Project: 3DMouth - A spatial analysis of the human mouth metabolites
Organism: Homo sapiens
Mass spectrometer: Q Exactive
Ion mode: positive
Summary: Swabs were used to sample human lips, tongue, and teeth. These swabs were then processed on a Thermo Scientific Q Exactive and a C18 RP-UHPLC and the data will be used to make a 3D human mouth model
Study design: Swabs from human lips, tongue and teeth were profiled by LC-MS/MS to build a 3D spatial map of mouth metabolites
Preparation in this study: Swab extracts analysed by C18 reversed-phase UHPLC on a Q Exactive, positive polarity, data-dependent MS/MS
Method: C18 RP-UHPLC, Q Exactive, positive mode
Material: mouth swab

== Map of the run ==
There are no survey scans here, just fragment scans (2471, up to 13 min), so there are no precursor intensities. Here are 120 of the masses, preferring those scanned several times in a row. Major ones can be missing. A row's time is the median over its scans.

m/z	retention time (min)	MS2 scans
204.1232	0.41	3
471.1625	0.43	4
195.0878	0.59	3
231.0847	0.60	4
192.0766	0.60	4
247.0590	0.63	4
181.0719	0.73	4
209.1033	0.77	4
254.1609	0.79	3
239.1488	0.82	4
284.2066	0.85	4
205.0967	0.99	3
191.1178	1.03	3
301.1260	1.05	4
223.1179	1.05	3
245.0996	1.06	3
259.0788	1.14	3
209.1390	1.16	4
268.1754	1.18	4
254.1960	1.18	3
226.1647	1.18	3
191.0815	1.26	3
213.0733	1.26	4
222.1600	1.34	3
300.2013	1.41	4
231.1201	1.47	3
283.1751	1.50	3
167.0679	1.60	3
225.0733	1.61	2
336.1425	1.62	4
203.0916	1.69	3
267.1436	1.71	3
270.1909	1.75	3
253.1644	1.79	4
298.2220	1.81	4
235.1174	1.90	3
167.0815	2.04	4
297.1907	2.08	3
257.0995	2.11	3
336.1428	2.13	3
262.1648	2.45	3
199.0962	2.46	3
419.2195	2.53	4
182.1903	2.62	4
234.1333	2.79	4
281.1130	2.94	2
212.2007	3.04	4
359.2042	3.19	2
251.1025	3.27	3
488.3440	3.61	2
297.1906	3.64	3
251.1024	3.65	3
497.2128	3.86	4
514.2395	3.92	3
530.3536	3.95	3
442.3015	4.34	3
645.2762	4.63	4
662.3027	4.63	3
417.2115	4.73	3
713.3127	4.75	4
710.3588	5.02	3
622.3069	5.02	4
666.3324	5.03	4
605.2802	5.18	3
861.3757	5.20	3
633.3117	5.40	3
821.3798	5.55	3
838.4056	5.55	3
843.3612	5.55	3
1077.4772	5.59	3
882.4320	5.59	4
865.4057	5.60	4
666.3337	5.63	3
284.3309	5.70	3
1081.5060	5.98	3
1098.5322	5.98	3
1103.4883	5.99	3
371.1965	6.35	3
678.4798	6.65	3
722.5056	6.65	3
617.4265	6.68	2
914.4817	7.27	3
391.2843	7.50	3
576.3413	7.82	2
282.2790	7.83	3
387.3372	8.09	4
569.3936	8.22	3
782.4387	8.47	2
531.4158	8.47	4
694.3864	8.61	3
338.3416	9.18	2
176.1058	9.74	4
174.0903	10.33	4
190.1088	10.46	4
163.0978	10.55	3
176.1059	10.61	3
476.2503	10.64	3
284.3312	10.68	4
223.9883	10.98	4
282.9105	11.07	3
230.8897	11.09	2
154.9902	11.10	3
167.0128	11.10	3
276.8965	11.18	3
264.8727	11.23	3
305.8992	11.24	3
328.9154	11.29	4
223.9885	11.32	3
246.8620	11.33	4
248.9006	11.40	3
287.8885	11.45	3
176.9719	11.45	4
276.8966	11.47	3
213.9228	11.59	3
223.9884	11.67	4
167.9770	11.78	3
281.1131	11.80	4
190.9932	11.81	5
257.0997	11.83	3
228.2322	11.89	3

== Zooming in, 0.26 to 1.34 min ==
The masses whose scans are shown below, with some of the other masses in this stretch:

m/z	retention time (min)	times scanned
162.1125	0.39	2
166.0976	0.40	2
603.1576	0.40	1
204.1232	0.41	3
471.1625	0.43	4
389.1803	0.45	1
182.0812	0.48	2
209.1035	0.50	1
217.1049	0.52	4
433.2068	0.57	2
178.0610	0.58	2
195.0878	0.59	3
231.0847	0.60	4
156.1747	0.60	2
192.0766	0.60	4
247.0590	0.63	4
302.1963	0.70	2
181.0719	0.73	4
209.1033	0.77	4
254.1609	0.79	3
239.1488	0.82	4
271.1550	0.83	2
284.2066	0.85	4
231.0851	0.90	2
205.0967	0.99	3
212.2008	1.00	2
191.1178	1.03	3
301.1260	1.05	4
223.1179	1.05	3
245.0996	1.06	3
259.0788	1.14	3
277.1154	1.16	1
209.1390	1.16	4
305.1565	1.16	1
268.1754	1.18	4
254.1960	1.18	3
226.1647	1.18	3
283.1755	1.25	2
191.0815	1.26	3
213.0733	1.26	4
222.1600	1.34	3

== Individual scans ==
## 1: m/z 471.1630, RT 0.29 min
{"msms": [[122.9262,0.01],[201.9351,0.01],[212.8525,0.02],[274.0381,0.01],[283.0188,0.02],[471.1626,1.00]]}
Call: Composition C20H32KO10+; not identified further. Another ion of the same compound would help confirm this.

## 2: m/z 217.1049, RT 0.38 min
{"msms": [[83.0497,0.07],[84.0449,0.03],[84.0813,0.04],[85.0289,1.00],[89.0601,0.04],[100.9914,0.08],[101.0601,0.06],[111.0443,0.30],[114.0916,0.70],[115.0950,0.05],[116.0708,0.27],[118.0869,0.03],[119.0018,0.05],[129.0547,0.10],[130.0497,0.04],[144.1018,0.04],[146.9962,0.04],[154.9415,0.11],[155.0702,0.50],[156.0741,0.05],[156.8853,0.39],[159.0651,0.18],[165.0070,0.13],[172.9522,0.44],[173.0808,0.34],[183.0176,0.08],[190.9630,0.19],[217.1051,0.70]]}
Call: Best ion formula, uncertain: C9H14N4NaO+. A better scan would help confirm this. Much of the strong signal is not assigned to this ion.

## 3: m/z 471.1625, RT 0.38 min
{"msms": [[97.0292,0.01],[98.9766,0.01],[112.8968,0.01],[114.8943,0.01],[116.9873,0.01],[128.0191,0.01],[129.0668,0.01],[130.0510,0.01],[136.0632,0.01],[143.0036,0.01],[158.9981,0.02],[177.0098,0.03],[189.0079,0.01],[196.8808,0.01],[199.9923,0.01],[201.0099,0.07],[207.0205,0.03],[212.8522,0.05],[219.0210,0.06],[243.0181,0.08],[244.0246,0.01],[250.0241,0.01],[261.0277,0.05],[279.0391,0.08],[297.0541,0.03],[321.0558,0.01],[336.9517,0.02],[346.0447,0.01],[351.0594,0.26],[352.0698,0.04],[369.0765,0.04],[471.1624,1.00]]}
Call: Best ion formula, uncertain: C20H32KO10+. Another ion of the same compound would help confirm this.

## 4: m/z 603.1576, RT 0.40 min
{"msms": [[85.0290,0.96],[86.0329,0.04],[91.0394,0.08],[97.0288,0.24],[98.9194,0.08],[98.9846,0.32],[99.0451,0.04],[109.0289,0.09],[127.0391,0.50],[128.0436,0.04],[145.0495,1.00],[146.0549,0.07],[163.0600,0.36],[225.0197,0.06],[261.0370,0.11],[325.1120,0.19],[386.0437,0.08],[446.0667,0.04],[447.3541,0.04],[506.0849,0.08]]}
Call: Low-mass fragments fit 109.0289 C6H5O2+, 97.0288 C5H5O2+, 91.0394 C3H7O3+, 85.0290 C4H5O2+.

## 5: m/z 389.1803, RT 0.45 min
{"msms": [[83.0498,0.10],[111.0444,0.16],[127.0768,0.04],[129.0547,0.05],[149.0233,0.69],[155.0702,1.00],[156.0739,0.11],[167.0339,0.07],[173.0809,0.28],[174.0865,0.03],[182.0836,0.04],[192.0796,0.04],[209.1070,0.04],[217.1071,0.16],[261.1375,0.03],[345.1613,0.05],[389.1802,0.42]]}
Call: Assigned ions: 217.1071 C10H17O5+, 173.0809 C8H13O4+, 149.0233 C8H5O3+, 111.0444 C6H7O2+. [M+H]+ of C18H28O9; best candidate, uncertain: 1,4,7,14,17-pentaoxacyclotricosane-8,13,18,23-tetrone, O=C1CCCCC(=O)OCCOC(=O)CCCCC(=O)OCCOCCO1. Estimated probability 0.65.
Ranked candidates for C18H28O9 [M+H]+:
  1,4,7,14,17-pentaoxacyclotricosane-8,13,18,23-tetrone, O=C1CCCCC(=O)OCCOC(=O)CCCCC(=O)OCCOCCO1, p=0.65
  other, p=0.35

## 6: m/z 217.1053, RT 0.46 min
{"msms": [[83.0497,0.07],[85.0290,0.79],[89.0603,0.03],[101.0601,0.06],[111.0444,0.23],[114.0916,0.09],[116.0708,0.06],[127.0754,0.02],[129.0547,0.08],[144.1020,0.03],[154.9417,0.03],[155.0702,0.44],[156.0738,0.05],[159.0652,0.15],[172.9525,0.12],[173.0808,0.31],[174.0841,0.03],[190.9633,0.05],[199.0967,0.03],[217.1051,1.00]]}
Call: Best ion formula, uncertain: C9H14N4NaO+. A better scan would help confirm this.

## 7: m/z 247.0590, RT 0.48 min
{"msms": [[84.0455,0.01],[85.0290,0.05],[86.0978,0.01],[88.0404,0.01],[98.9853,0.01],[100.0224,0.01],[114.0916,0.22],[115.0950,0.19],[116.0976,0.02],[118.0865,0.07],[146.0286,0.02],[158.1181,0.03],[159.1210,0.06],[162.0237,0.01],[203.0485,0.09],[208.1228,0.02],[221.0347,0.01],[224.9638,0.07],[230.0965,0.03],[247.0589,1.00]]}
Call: Best ion formula, uncertain: C9H12KN4O2+. Another ion of the same compound would help confirm this.

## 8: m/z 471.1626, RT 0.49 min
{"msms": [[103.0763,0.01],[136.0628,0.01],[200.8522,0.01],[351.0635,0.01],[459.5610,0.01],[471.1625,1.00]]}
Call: Composition C20H32KO10+; not identified further. Another ion of the same compound would help confirm this.

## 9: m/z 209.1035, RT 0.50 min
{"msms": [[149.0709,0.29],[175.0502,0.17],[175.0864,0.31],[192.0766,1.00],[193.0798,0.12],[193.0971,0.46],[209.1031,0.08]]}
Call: Peaks explained: 192.0766 C9H10N3O2+, 149.0709 C8H9N2O+. Ion C9H13N4O2+, likely [M+H]+ of C9H12N4O2; structure open. Estimated probability 0.72.
Ranked candidates for C9H12N4O2 [M+H]+:
  [3-(carbamoylamino)-4-methylphenyl]urea, Cc1ccc(NC(N)=O)cc1NC(N)=O, p=0.41
  [3-(carbamoylamino)-2-methylphenyl]urea, Cc1c(NC(N)=O)cccc1NC(N)=O, p=0.03
  other, p=0.56

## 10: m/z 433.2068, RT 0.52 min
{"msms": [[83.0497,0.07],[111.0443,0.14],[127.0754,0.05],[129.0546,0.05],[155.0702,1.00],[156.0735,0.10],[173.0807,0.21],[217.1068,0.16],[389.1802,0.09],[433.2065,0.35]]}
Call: [M+H]+ of C20H32O10; best candidate, uncertain: 1,4,7,14,17,20-hexaoxacyclohexacosane-8,13,21,26-tetrone, O=C1CCCCC(=O)OCCOCCOC(=O)CCCCC(=O)OCCOCCO1. Estimated probability 0.67. Class: Carboxylic acids and derivatives.
Ranked candidates for C20H32O10 [M+H]+:
  1,4,7,14,17,20-hexaoxacyclohexacosane-8,13,21,26-tetrone, O=C1CCCCC(=O)OCCOCCOC(=O)CCCCC(=O)OCCOCCO1, p=0.67
  other, p=0.33

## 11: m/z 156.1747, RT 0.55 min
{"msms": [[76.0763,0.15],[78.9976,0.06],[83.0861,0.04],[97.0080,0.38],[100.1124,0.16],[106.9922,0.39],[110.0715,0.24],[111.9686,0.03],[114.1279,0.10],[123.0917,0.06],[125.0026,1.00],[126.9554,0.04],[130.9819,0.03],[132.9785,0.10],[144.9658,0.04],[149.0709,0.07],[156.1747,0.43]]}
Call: Fragment formulas: 114.1279 C7H16N+, 100.1124 C6H14N+, 83.0861 C6H11+. Composition C10H22N+; not identified further. Much of the strong signal is not assigned to this ion.

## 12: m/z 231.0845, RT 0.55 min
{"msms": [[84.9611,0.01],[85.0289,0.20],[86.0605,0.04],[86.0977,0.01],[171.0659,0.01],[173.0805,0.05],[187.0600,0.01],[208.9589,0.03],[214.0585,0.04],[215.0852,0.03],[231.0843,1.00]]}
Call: Ranked ion formulas (unconfirmed): C9H12N4NaO2+, score 0.25. Losses from the precursor: NH3 to 214.0585. Low-mass fragments fit 86.0605 C4H8NO+.

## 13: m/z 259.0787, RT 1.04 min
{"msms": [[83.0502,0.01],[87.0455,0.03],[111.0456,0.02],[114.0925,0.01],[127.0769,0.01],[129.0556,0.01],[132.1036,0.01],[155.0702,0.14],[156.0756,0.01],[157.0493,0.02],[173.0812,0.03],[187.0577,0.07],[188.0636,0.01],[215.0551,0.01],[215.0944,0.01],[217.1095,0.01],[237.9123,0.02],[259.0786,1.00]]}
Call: Composition C9H16NaO7+; not identified further. Another ion of the same compound would help confirm this. Estimated probability 0.97.

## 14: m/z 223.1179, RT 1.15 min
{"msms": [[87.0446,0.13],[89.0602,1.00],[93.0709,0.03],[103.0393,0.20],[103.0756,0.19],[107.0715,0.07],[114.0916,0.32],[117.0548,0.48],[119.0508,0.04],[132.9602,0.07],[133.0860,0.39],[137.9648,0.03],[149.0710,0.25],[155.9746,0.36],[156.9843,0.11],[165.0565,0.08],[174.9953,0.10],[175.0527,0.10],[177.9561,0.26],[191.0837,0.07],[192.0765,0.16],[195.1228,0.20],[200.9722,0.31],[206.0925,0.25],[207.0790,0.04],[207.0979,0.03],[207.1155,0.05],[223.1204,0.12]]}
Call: [M+H]+ of C9H18O6; a weak lead is 2-[2-[2-(2-hydroxyethoxy)ethoxy]ethoxy]ethyl formate, O=COCCOCCOCCOCCO or something close to it. Estimated probability 0.51.
Ranked candidates for C9H18O6 [M+H]+:
  2-[2-[2-(2-hydroxyethoxy)ethoxy]ethoxy]ethyl formate, O=COCCOCCOCCOCCO, p=0.30
  other, p=0.70

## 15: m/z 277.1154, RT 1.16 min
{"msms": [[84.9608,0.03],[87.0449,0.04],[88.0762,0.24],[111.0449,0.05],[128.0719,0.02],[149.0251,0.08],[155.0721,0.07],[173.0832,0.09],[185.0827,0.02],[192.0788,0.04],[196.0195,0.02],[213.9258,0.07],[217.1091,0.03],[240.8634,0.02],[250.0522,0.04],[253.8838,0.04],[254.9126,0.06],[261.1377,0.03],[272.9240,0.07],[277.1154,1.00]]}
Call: Composition C12H18N2NaO4+; not identified further. Another ion of the same compound would help confirm this.

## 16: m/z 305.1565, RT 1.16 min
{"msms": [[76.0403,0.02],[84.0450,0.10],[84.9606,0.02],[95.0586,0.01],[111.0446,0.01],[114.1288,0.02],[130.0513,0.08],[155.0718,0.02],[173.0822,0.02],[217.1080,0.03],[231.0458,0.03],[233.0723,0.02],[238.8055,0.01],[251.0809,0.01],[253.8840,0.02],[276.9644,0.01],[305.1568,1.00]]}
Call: Best ion formula, uncertain: C12H26NaO7+. A better scan would help confirm this.

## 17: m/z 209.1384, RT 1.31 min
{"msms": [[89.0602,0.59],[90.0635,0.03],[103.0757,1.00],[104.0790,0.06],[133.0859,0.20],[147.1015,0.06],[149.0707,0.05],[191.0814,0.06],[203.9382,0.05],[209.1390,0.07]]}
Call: Likely COCCOCCOCCOCCO (C9H20O5, [M+H]+). Estimated probability 0.74. Class: Organooxygen compounds.
Ranked candidates for C9H20O5 [M+H]+:
  COCCOCCOCCOCCO, p=0.74
  other, p=0.26

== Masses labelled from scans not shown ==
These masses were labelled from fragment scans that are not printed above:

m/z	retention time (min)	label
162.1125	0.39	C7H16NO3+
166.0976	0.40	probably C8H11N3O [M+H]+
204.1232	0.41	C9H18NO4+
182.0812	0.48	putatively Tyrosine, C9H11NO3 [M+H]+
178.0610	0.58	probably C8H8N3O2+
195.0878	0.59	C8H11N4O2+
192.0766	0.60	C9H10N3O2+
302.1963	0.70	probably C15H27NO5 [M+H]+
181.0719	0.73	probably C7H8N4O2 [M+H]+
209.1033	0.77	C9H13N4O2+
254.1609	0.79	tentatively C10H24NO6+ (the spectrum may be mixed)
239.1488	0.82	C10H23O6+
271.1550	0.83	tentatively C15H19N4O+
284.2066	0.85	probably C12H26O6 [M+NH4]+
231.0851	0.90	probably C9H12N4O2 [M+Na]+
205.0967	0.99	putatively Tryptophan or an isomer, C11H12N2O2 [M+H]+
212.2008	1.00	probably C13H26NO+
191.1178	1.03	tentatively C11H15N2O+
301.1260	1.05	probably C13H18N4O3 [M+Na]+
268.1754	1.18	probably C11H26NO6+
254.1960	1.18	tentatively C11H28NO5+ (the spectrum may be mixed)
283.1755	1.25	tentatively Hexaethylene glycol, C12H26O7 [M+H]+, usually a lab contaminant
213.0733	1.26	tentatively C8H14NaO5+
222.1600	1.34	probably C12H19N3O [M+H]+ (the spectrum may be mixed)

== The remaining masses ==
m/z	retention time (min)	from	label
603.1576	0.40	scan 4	unknown
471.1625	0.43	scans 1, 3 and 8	probably C20H32KO10+
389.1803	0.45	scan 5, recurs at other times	tentatively 1,4,7,14,17-pentaoxacyclotricosane-8,13,18,23-tetrone, C18H28O9 [M+H]+, usually a lab contaminant (perhaps background, or a peak's tail)
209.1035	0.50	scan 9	probably C9H12N4O2 [M+H]+
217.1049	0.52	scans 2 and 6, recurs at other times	tentatively C9H14N4NaO+ (the spectrum may be mixed) (perhaps background, or a peak's tail)
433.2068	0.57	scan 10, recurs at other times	tentatively 1,4,7,14,17,20-hexaoxacyclohexacosane-8,13,21,26-tetrone, C20H32O10 [M+H]+, usually a lab contaminant (perhaps background, or a peak's tail)
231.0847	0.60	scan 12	unknown
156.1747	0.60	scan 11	probably C10H22N+ (the spectrum may be mixed)
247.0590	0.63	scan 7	tentatively C9H12KN4O2+
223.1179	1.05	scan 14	tentatively 2-[2-[2-(2-hydroxyethoxy)ethoxy]ethoxy]ethyl formate or an isomer, C9H18O6 [M+H]+, usually a lab contaminant
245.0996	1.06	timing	probably [M+Na]+ of the molecule that gives 223.1179 (C9H18O6), usually a lab contaminant
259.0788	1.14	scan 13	probably C9H16NaO7+
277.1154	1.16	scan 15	probably C12H18N2NaO4+
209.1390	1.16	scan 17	likely COCCOCCOCCOCCO, C9H20O5 [M+H]+, usually a lab contaminant
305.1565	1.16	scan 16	tentatively C12H26NaO7+
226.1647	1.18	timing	probably [M+NH4]+ of the molecule that gives 209.1390 (likely COCCOCCOCCOCCO), usually a lab contaminant
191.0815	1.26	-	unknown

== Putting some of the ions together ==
- At 1.05 min, 2 masses probably come from one molecule, tentatively 2-[2-[2-(2-hydroxyethoxy)ethoxy]ethoxy]ethyl formate or an isomer (C9H18O6), usually a lab contaminant: 223.1179 [M+H]+ and 245.0996 [M+Na]+.
- At 1.16 min, 2 masses probably come from one molecule, likely COCCOCCOCCOCCO (C9H20O5), usually a lab contaminant: 209.1390 [M+H]+ and 226.1647 [M+NH4]+.